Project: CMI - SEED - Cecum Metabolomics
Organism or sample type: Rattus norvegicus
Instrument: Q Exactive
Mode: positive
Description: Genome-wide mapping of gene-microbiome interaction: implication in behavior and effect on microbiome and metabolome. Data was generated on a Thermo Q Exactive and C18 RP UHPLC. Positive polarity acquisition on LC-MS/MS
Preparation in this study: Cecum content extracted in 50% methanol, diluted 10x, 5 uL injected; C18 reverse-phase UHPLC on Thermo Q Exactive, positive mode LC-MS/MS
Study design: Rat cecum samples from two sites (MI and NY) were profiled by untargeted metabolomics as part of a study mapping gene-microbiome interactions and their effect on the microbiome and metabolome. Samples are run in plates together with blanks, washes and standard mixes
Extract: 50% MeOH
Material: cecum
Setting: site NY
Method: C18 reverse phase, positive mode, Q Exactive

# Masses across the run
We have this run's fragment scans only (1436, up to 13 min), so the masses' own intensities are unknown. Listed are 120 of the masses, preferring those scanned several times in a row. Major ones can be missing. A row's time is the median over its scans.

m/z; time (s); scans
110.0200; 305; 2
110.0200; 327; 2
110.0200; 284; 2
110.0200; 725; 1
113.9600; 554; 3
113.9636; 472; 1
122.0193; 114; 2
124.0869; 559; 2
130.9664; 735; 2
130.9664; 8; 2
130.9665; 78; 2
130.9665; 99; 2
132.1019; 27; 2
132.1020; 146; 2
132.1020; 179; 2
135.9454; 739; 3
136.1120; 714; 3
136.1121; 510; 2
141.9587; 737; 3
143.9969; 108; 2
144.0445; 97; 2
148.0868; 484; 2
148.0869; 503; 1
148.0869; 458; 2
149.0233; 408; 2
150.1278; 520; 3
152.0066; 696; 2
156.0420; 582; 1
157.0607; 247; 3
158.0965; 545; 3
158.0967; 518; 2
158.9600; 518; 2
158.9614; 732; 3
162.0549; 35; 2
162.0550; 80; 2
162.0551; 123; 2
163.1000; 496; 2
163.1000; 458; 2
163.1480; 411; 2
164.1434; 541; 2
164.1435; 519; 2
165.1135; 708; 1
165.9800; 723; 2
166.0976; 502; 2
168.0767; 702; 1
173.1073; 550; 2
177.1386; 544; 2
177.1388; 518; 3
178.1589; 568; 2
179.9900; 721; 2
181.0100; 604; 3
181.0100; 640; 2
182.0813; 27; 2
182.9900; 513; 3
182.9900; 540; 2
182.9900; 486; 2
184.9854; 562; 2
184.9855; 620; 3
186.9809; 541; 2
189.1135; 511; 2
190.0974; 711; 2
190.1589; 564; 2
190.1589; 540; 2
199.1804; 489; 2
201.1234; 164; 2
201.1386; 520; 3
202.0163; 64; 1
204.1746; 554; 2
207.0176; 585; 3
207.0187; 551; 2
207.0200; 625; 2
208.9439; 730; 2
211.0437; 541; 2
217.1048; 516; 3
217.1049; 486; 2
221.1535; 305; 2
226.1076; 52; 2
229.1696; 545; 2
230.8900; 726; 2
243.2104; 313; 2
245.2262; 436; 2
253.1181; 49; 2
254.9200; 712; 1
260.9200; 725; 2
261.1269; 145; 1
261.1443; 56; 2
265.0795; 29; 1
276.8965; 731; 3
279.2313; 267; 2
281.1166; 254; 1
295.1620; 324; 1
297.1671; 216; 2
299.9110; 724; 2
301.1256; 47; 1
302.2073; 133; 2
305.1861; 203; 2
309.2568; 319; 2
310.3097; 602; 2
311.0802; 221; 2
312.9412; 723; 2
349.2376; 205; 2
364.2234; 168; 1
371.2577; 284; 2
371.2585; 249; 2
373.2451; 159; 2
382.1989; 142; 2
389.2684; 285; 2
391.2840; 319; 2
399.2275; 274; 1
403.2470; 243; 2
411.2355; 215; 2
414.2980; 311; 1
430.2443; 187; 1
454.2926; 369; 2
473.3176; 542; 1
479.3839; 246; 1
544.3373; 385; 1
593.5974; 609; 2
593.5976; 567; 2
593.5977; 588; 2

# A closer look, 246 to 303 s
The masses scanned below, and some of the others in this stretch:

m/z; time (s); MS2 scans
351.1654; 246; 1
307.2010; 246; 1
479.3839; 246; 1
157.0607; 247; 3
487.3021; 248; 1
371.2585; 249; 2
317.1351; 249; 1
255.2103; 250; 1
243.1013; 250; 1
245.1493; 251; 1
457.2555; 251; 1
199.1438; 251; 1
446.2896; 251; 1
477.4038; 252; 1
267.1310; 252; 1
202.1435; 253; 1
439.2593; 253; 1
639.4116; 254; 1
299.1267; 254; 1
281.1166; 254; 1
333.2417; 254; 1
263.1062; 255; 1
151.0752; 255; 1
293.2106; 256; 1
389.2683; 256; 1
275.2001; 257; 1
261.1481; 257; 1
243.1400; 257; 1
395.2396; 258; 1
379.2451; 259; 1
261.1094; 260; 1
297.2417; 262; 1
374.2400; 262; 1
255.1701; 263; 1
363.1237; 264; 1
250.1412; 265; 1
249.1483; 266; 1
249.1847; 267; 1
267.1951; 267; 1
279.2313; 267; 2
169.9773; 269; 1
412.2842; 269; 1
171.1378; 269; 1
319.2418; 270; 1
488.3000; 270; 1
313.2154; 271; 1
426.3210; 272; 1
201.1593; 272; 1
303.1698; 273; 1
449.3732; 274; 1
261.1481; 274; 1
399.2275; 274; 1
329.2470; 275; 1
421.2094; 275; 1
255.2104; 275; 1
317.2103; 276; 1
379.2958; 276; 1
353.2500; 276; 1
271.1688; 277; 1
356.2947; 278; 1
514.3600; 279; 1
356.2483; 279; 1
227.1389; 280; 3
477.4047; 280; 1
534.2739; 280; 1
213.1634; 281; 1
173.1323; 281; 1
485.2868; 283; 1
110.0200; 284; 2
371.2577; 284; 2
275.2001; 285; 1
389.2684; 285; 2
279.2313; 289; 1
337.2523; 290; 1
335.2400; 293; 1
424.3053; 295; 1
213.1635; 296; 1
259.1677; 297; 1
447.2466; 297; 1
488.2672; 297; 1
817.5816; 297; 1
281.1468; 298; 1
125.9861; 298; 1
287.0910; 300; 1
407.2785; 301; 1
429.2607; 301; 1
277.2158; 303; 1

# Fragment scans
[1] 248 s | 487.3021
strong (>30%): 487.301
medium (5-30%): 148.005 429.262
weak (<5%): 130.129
Ion formula C27H44NaO6+; adduct and structure open. Confidence 0.92.

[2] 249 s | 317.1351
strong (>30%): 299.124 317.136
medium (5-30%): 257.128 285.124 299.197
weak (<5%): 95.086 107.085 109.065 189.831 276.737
Ion formula C16H22NaO5+; adduct and structure open. A better scan would help confirm this.

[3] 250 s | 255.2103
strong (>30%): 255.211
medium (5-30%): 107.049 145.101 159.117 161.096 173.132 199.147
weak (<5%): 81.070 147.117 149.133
Ion formula C19H27+; adduct and structure open. Confidence 0.95.
Ranked candidates for C19H30O2 [M+H-2H2O]+: Androsterone, CC12CCC3C(CCC4CC(O)CCC43C)C1CCC2=O (0.10); CC12C=CCC1C1C(O)CC3CC(O)CCC3(C)C1CC2 (0.07); other (0.83)
Fragment ions: 81.070: C6H9+; 145.101: C11H13+; 147.117: C11H15+; 149.133: C11H17+; 159.117: C12H15+ (C7H12 lost); 173.132: C13H17+ (C6H10 lost); 199.147: C15H19+ (C4H8 lost); 255.211: precursor

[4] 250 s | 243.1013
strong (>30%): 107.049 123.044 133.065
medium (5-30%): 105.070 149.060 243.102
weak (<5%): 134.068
[M+H]+, C15H14O3, Oc1ccc(C2COc3cc(O)ccc3C2)cc1, Equol [level 2] No standard was run, so an isomer is possible.
Fragment ions: 105.070: C8H9+; 107.049: C7H7O+ hydroxybenzyl; 123.044: C7H7O2+; 133.065: C9H9O+; 149.060: C9H9O2+ (*C1COc2cc(O)ccc2C1); 243.102: precursor

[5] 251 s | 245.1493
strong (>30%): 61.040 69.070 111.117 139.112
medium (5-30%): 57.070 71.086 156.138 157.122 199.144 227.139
Tentatively 2-(carbamoylcarbamoyl)-2-ethyl-3-methylhexanoic acid, CCCC(C)C(CC)(C(=O)O)C(=O)NC(N)=O (C11H20N2O4, [M+H]+). Confidence 0.67. Likely class: Carboxylic acids and derivatives.
Ranked candidates for C11H20N2O4 [M+H]+: 2-(carbamoylcarbamoyl)-2-ethyl-3-methylhexanoic acid, CCCC(C)C(CC)(C(=O)O)C(=O)NC(N)=O (0.67); other (0.33)
Fragment ions: 57.070: C4H9+; 69.070: C5H9+; 71.086: C5H11+; 111.117: C8H15+; 139.112: C9H15O+; 156.138: C9H18NO+ (C2H3NO3 lost); 157.122: C9H17O2+ (C2H4N2O2 lost); 199.144: C10H19N2O2+ (CH2O2 lost); 227.139: C11H19N2O3+ (H2O lost)

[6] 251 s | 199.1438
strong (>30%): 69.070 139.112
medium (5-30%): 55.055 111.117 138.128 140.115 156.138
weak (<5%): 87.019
Ion C10H19N2O2+, likely [M+H]+ of C10H18N2O2; structure open. Confidence 0.96.
Ranked candidates for C10H18N2O2 [M+H]+: N-carbamoyl-2-ethylideneheptanamide, CC=C(CCCCC)C(=O)NC(N)=O (0.09); 2-amino-5-hexyl-5-methyl-1,3-oxazol-4-one, CCCCCCC1(C)OC(N)=NC1=O (0.09); other (0.82)
Fragment ions: 55.055: C4H7+; 69.070: C5H9+; 87.019: C2H3N2O2+; 111.117: C8H15+ (C2H4N2O2 lost); 138.128: C9H16N+ (CH3NO2 lost); 139.112: C9H15O+ (CH4N2O lost); 156.138: C9H18NO+ (HNCO lost)

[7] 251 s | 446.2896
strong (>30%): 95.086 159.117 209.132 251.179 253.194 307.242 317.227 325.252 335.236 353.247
Ion formula C26H40NO5+; adduct and structure open. Confidence 0.99. Likely class: Steroids and steroid derivatives.
Ranked candidates: Glyco-delta22-omega-muricholic acid, CC(C=CC(=O)NCC(=O)O)C1CCC2C3C(O)C(O)C4CC(O)CCC4(C)C3CCC12C as [M+H-H2O]+ (0.06); CC(=CCC(=O)NCC(=O)O)C1CCC2C3C(=O)CC4CC(O)CCC4(C)C3CCC12C as [M+H]+ (in silico) (0.04); other (0.90)
Fragment ions: 95.086: C7H11+; 159.117: C12H15+; 209.132: C16H17+; 251.179: C19H23+; 253.194: C19H25+; 307.242: C23H31+; 317.227: C24H29+; 325.252: C23H33O+; 335.236: C24H31O+; 353.247: C24H33O2+ (C2H7NO3 lost)

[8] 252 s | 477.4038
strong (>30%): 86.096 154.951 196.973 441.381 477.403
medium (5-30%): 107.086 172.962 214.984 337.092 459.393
Ion C29H53N2O3+, likely [M+H]+ of C29H52N2O3; structure open.

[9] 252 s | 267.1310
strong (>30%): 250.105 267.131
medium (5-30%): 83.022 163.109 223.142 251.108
Comes out with scan 5, and the two masses fit one molecule, C11H20N2O4, as [M+H]+ there and [M+Na]+ here. The ion is then C11H20N2NaO4+.
Ranked candidates for C11H20N2O4 [M+Na]+: 2-(carbamoylcarbamoyl)-2-ethyl-3-methylhexanoic acid, CCCC(C)C(CC)(C(=O)O)C(=O)NC(N)=O (0.25); other (0.75)
Fragment ions: 163.109: C9H16NaO+; 223.142: C10H20N2NaO2+ (CO2 lost); 250.105: C11H17NNaO4+ (NH3 lost); 267.131: precursor

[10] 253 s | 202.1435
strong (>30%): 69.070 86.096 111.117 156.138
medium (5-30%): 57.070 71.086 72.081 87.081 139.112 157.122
Ion C10H20NO3+, likely [M+H]+ of C10H19NO3; structure open. Confidence 0.99.
Fragment ions: 57.070: C4H9+; 69.070: C5H9+; 71.086: C5H11+; 72.081: C4H10N+; 86.096: C5H12N+; 87.081: C5H11O+; 111.117: C8H15+ (C2H5NO3 lost); 139.112: C9H15O+ (CH5NO2 lost); 156.138: C9H18NO+ (CH2O2 lost); 157.122: C9H17O2+ (CH3NO lost)

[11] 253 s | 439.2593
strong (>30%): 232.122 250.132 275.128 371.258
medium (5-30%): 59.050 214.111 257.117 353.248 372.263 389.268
Formula candidates: C24H40O5P+ 0.09. Fragments with one fitting formula: 59.050 C3H7O+.

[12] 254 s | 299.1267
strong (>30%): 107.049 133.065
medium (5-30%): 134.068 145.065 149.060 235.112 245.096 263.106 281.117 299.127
Putatively Enterolactone (C18H18O4, [M+H]+): O=C1OCC(Cc2cccc(O)c2)C1Cc1cccc(O)c1.
Fragment ions: 107.049: C7H7O+ (*Cc1cccc(O)c1); 133.065: C9H9O+; 145.065: C10H9O+; 149.060: C9H9O2+; 235.112: C17H15O+ (CH2O2 + H2O lost); 245.096: C18H13O+ (3 H2O lost); 263.106: C18H15O2+ (2 H2O lost); 281.117: C18H17O3+ (H2O lost); 299.127: precursor

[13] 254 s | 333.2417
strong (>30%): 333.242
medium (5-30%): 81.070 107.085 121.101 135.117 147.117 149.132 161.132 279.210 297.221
Ion C21H33O3+, likely [M+H]+ of C21H32O3; structure open. Confidence 0.94. Likely class: Steroids and steroid derivatives.
Ranked candidates for C21H32O3 [M+H]+: CC12CCC(O)CC1CCC1C2CCC2(C)C(=CC=O)CCC12O (0.09); CC12CCC3C(CCC4CC(O)CCC43C)C1CC=C2C(=O)CO (in silico) (0.07); CC(=O)C1=CC(O)C2C3CCC4CC(O)CCC4(C)C3CCC12C (0.06); Alfaxalone, CC(=O)C1CCC2C3CCC4CC(O)CCC4(C)C3C(=O)CC12C (0.06); CC(=O)C12OC1CC1C3CCC4CC(O)CCC4(C)C3CCC12C (0.03); other (0.69)
Fragment ions: 81.070: C6H9+; 107.085: C8H11+; 121.101: C9H13+; 135.117: C10H15+; 147.117: C11H15+; 149.132: C11H17+; 161.132: C12H17+; 279.210: C21H27+ (3 H2O lost); 297.221: C21H29O+ (2 H2O lost); 333.242: precursor

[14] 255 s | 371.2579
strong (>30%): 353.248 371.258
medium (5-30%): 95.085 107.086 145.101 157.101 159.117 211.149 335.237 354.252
Ion formula C24H35O3+; adduct and structure open. Confidence 1.00. Likely class: Steroids and steroid derivatives.
Fragment ions: 95.085: C7H11+; 107.086: C8H11+; 145.101: C11H13+; 157.101: C12H13+; 159.117: C12H15+; 211.149: C16H19+; 335.237: C24H31O+ (2 H2O lost); 353.248: C24H33O2+ (H2O lost); 371.258: precursor

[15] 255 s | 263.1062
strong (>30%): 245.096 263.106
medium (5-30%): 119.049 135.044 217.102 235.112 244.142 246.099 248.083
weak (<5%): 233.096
Comes out with scan 12, and the two masses fit one molecule, C18H18O4, as [M+H]+ there and [M+H-2H2O]+ here. So this ion is probably C18H15O2+.
Fragment ions: 119.049: C8H7O+; 135.044: C8H7O2+; 217.102: C17H13+ (CH2O2 lost); 233.096: C17H13O+ (CH2O lost); 235.112: C17H15O+ (CO lost); 245.096: C18H13O+ (H2O lost); 248.083: C17H12O2+•; 263.106: precursor

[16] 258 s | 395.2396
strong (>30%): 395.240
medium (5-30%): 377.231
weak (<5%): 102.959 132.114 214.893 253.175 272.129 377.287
Tentative composition C20H36NaO6+. Confidence 0.66.
Fragment ions: 377.231: C20H34NaO5+ (H2O lost); 395.240: precursor

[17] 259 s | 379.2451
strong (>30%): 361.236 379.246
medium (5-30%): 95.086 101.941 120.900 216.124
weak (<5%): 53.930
Tentative composition C20H36NaO5+. Confidence 0.50.
Fragment ions: 95.086: C7H11+; 361.236: C20H34NaO4+ (H2O lost); 379.246: precursor

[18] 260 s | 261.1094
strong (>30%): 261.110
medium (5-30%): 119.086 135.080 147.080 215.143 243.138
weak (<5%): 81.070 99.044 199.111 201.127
Ion C13H18NaO4+, likely [M+Na]+ of C13H18O4; structure open. Confidence 0.75.
Fragment ions: 81.070: C6H9+; 99.044: C5H7O2+; 119.086: C9H11+; 135.080: C9H11O+; 147.080: C10H11O+; 261.110: precursor

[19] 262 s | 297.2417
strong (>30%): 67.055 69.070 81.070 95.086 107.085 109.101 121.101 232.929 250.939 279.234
Ion formula C18H33O3+; adduct and structure open. Confidence 1.00.
Fragment ions: 67.055: C5H7+; 69.070: C5H9+; 81.070: C6H9+; 95.086: C7H11+; 107.085: C8H11+; 109.101: C8H13+; 121.101: C9H13+

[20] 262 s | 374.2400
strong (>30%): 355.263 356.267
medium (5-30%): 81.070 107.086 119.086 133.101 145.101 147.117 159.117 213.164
Fragments with one fitting formula: 159.117 C12H15+, 147.117 C11H15+, 145.101 C11H13+, 133.101 C10H13+, 119.086 C9H11+, 107.086 C8H11+, 81.070 C6H9+.

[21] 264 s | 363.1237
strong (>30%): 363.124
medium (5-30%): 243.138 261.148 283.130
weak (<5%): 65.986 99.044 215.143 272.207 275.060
Ion C17H24NaO5S+, likely [M+Na]+ of C17H24O5S; structure open. This ion alone may not settle the call. Confidence 0.77.
Fragment ions: 99.044: C5H7O2+; 215.143: C15H19O+; 261.148: C16H21O3+; 283.130: C16H20NaO3+ (CH4O2S lost); 363.124: precursor

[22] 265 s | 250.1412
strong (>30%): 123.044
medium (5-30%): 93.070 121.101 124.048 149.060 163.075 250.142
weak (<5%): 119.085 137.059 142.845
Formula candidates: C12H21NNaO3+ 0.10. Fragments with one fitting formula: 121.101 C9H13+, 93.070 C7H9+.

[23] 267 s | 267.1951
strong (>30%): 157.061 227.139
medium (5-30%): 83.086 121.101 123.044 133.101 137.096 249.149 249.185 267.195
Tentative composition C16H27O3+. Much of the strong signal is not assigned to this ion.

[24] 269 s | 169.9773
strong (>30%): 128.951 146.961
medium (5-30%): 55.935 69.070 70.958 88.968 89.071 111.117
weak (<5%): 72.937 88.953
Reads as inorganic or metal-containing ion. Confidence 0.80.

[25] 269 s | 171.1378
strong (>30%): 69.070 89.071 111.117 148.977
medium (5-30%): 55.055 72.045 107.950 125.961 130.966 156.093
Ion formula C10H19O2+; adduct and structure open.

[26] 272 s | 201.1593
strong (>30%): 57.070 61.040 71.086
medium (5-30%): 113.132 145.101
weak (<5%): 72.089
Ion C10H21N2O2+, likely [M+H]+ of C10H20N2O2; structure open. Confidence 0.89.
Fragment ions: 57.070: C4H9+; 71.086: C5H11+; 113.132: C8H17+ (C2H4N2O2 lost)

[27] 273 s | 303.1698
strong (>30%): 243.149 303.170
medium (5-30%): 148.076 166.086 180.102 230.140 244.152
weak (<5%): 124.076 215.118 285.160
Tentatively CCC1=C(C)C(=O)NC1=Cc1[nH]c(C)c(CCC(=O)O)c1C or a related isomer (C17H22N2O3, [M+H]+). Confidence 0.52. Likely class: Tetrapyrroles and derivatives.
Ranked candidates for C17H22N2O3 [M+H]+: CCC1=C(C)C(=O)NC1=Cc1[nH]c(C)c(CCC(=O)O)c1C (0.29); CCC1=C(CC)C(=Cc2[nH]cc(CCC(=O)O)c2C)NC1=O (0.05); CCC1=C(C)C(=O)NC1=Cc1cc(C)c(CCCC(=O)O)[nH]1 (0.04); other (0.62)
Fragment ions: 124.076: C7H10NO+; 148.076: C9H10NO+; 166.086: C9H12NO2+; 180.102: C10H14NO2+; 215.118: C13H15N2O+ (C4H8O2 lost); 243.149: C15H19N2O+ (C2H4O2 lost); 285.160: C17H21N2O2+ (H2O lost); 303.170: precursor

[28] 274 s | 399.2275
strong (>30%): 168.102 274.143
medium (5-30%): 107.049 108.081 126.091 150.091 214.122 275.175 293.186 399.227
Ion C23H31N2O4+, likely [M+H]+ of C23H30N2O4; structure open. Confidence 0.84.
Fragment ions: 107.049: C7H7O+; 108.081: C7H10N+; 126.091: C7H12NO+; 150.091: C9H12NO+; 168.102: C9H14NO2+; 214.122: C14H16NO+; 274.143: C16H20NO3+; 275.175: C16H23N2O2+; 293.186: C16H25N2O3+; 399.227: precursor

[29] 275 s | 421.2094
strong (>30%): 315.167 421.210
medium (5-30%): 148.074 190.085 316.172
Elutes with scan 28, and the two masses fit one molecule, C23H30N2O4, as [M+H]+ there and [M+Na]+ here. That would make the ion C23H30N2NaO4+.
Fragment ions: 148.074: C7H11NNaO+; 190.085: C9H13NNaO2+; 315.167: C16H24N2NaO3+; 421.210: precursor

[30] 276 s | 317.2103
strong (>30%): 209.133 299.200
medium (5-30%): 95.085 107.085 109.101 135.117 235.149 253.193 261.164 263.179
Ion formula C20H29O3+; adduct and structure open. A better scan would help confirm this.

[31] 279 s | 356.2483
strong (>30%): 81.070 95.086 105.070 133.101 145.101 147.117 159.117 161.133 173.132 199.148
Fragments with one fitting formula: 161.133 C12H17+, 147.117 C11H15+, 145.101 C11H13+, 133.101 C10H13+, 105.070 C8H9+, 95.086 C7H11+, 81.070 C6H9+.

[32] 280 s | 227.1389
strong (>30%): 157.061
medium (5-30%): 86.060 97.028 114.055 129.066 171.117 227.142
[M+H]+ of C11H18N2O3, probably pentobarbital, CCCC(C)C1(CC)C(=O)NC(=O)NC1=O. Confidence 0.73. Likely class: Azolidines.
Ranked candidates for C11H18N2O3 [M+H]+: pentobarbital, CCCC(C)C1(CC)C(=O)NC(=O)NC1=O (0.73); other (0.27)
Fragment ions: 86.060: C4H8NO+; 97.028: C5H5O2+; 114.055: C5H8NO2+; 129.066: C5H9N2O2+ (C6H10O lost); 157.061: C6H9N2O3+ (*C1(CC)C(=O)NC(=O)NC1=O)

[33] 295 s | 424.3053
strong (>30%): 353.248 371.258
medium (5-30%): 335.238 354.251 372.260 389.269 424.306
Likely 3-Dehydrocholic acid, CC(CCC(=O)O)C1CCC2C3C(O)CC4CC(=O)CCC4(C)C3CC(O)C12C or a close isomer (C24H38O5, [M+NH4]+). Confidence 0.87. Likely class: Steroids and steroid derivatives.
Ranked candidates for C24H38O5 [M+NH4]+: 3-Dehydrocholic acid, CC(CCC(=O)O)C1CCC2C3C(O)CC4CC(=O)CCC4(C)C3CC(O)C12C (0.39); other (0.61)
Fragment ions: 335.238: C24H31O+; 353.248: C24H33O2+; 371.258: C24H35O3+ (2 H2O + NH3 lost); 389.269: C24H37O4+ (H2O + NH3 lost); 424.306: precursor

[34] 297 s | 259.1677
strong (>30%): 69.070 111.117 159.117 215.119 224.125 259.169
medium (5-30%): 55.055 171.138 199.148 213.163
Tentative composition C17H23O2+. A better scan would help confirm this. Confidence 0.77.
Fragment ions: 55.055: C4H7+; 69.070: C5H9+; 111.117: C8H15+; 159.117: C12H15+; 171.138: C10H19O2+ (C7H4 lost); 199.148: C15H19+ (C2H4O2 lost); 259.169: precursor

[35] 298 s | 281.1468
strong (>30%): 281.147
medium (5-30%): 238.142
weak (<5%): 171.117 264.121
Ion C12H22N2NaO4+, likely [M+Na]+ of C12H22N2O4; structure open. Confidence 0.84.
Ranked candidates for C12H22N2O4 [M+Na]+: NC(=O)NC(=O)CCCCCCCCCC(=O)O (in silico) (0.14); other (0.86)
Fragment ions: 238.142: C11H21NNaO3+ (HNCO lost); 264.121: C12H19NNaO4+ (NH3 lost); 281.147: precursor

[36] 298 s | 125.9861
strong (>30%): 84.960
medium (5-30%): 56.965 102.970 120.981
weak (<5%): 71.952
Reads as calcium adduct ion (CaC3H4NO2+). Confidence 0.65.

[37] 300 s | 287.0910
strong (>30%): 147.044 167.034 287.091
[M+H]+ of C16H14O5, probably Sakuranetin, COc1cc(O)c2c(c1)OC(c1ccc(O)cc1)CC2=O. Confidence 0.74. Likely class: Flavonoids.
Ranked candidates for C16H14O5 [M+H]+: Sakuranetin, COc1cc(O)c2c(c1)OC(c1ccc(O)cc1)CC2=O (0.74); other (0.26)
Fragment ions: 147.044: C9H7O2+; 167.034: C8H7O4+; 287.091: precursor

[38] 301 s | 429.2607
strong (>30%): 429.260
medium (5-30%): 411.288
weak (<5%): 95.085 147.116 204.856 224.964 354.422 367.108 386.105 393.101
Tentative composition C24H38NaO5+. A better scan would help confirm this.

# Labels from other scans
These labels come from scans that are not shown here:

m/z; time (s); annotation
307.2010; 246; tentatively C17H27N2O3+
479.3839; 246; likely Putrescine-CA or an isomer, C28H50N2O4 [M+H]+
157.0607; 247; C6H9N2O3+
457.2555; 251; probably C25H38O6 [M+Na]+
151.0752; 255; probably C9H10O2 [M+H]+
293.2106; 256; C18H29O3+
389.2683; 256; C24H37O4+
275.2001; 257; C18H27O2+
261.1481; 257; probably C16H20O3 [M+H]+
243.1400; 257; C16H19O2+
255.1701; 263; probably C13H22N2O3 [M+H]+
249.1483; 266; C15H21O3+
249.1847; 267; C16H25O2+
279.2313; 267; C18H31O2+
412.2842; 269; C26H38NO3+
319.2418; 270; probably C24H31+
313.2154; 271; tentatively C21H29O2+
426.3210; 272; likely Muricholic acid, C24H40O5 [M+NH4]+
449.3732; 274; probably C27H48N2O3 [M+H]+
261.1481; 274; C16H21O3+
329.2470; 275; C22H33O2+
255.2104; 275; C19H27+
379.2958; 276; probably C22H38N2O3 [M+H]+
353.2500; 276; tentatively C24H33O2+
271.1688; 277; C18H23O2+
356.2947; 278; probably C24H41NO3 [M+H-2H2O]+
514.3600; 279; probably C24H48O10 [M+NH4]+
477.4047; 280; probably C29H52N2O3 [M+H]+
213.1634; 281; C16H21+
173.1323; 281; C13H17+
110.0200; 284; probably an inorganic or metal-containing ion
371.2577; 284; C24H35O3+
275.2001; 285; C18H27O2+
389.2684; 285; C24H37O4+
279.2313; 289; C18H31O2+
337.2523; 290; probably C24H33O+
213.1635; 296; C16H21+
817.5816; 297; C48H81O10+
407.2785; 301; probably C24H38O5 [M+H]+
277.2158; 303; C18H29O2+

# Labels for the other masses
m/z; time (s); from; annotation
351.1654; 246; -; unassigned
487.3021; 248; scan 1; C27H44NaO6+
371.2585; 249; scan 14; C24H35O3+
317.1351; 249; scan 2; probably C16H22NaO5+
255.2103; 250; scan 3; C19H27+
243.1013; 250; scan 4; putatively Equol, C15H14O3 [M+H]+
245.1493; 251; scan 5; tentatively 2-(carbamoylcarbamoyl)-2-ethyl-3-methylhexanoic acid, C11H20N2O4 [M+H]+
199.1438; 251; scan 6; probably C10H18N2O2 [M+H]+
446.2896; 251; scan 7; C26H40NO5+
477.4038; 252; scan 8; probably C29H52N2O3 [M+H]+
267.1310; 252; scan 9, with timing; probably [M+Na]+ of the molecule that gives 245.1493 (C11H20N2O4)
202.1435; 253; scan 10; probably C10H19NO3 [M+H]+
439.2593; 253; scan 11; unassigned
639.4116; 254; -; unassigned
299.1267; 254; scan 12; putatively Enterolactone, C18H18O4 [M+H]+
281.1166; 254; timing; probably [M+H-H2O]+ of the molecule that gives 299.1267 (putatively Enterolactone)
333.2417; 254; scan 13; probably C21H32O3 [M+H]+
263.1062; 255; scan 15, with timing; probably [M+H-2H2O]+ of the molecule that gives 299.1267 (putatively Enterolactone)
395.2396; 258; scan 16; tentatively C20H36NaO6+
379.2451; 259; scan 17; tentatively C20H36NaO5+
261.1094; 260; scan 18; probably C13H18O4 [M+Na]+
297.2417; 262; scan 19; C18H33O3+
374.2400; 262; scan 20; unassigned
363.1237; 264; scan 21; probably C17H24O5S [M+Na]+
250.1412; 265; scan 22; unassigned
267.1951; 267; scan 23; tentatively C16H27O3+ (the spectrum may be mixed)
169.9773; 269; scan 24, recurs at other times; probably an inorganic or metal-containing ion (perhaps background, or a peak's tail)
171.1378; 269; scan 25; probably C10H19O2+
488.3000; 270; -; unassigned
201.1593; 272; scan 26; probably C10H20N2O2 [M+H]+
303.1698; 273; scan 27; tentatively CCC1=C(C)C(=O)NC1=Cc1[nH]c(C)c(CCC(=O)O)c1C or an isomer, C17H22N2O3 [M+H]+
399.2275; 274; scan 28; probably C23H30N2O4 [M+H]+
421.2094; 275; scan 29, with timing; probably [M+Na]+ of the molecule that gives 399.2275 (C23H30N2O4)
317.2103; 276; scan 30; probably C20H29O3+
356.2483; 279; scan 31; unassigned
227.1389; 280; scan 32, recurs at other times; likely pentobarbital, C11H18N2O3 [M+H]+ (perhaps background, or a peak's tail)
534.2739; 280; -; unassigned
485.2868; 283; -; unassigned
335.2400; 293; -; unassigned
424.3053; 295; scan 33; likely 3-Dehydrocholic acid or an isomer, C24H38O5 [M+NH4]+
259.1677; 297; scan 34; tentatively C17H23O2+
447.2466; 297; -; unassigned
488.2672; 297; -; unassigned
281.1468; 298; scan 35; probably C12H22N2O4 [M+Na]+
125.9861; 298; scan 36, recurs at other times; probably a calcium adduct ion (perhaps background, or a peak's tail)
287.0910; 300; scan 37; likely Sakuranetin, C16H14O5 [M+H]+
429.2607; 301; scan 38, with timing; probably [M+Na]+ of the molecule that gives 407.2785 (C24H38O5)

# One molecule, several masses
- At 251 s, 2 masses probably come from one molecule, tentatively 2-(carbamoylcarbamoyl)-2-ethyl-3-methylhexanoic acid (C11H20N2O4): 245.1493 [M+H]+ and 267.1310 [M+Na]+.
- At 254 s, 3 masses probably come from one molecule, putatively Enterolactone (C18H18O4): 299.1267 [M+H]+, 281.1166 [M+H-H2O]+ and 263.1062 [M+H-2H2O]+.
- At 274 s, 2 masses probably come from one molecule, C23H30N2O4: 399.2275 [M+H]+ and 421.2094 [M+Na]+.
- At 301 s, 2 masses probably come from one molecule, C24H38O5: 407.2785 [M+H]+ and 429.2607 [M+Na]+.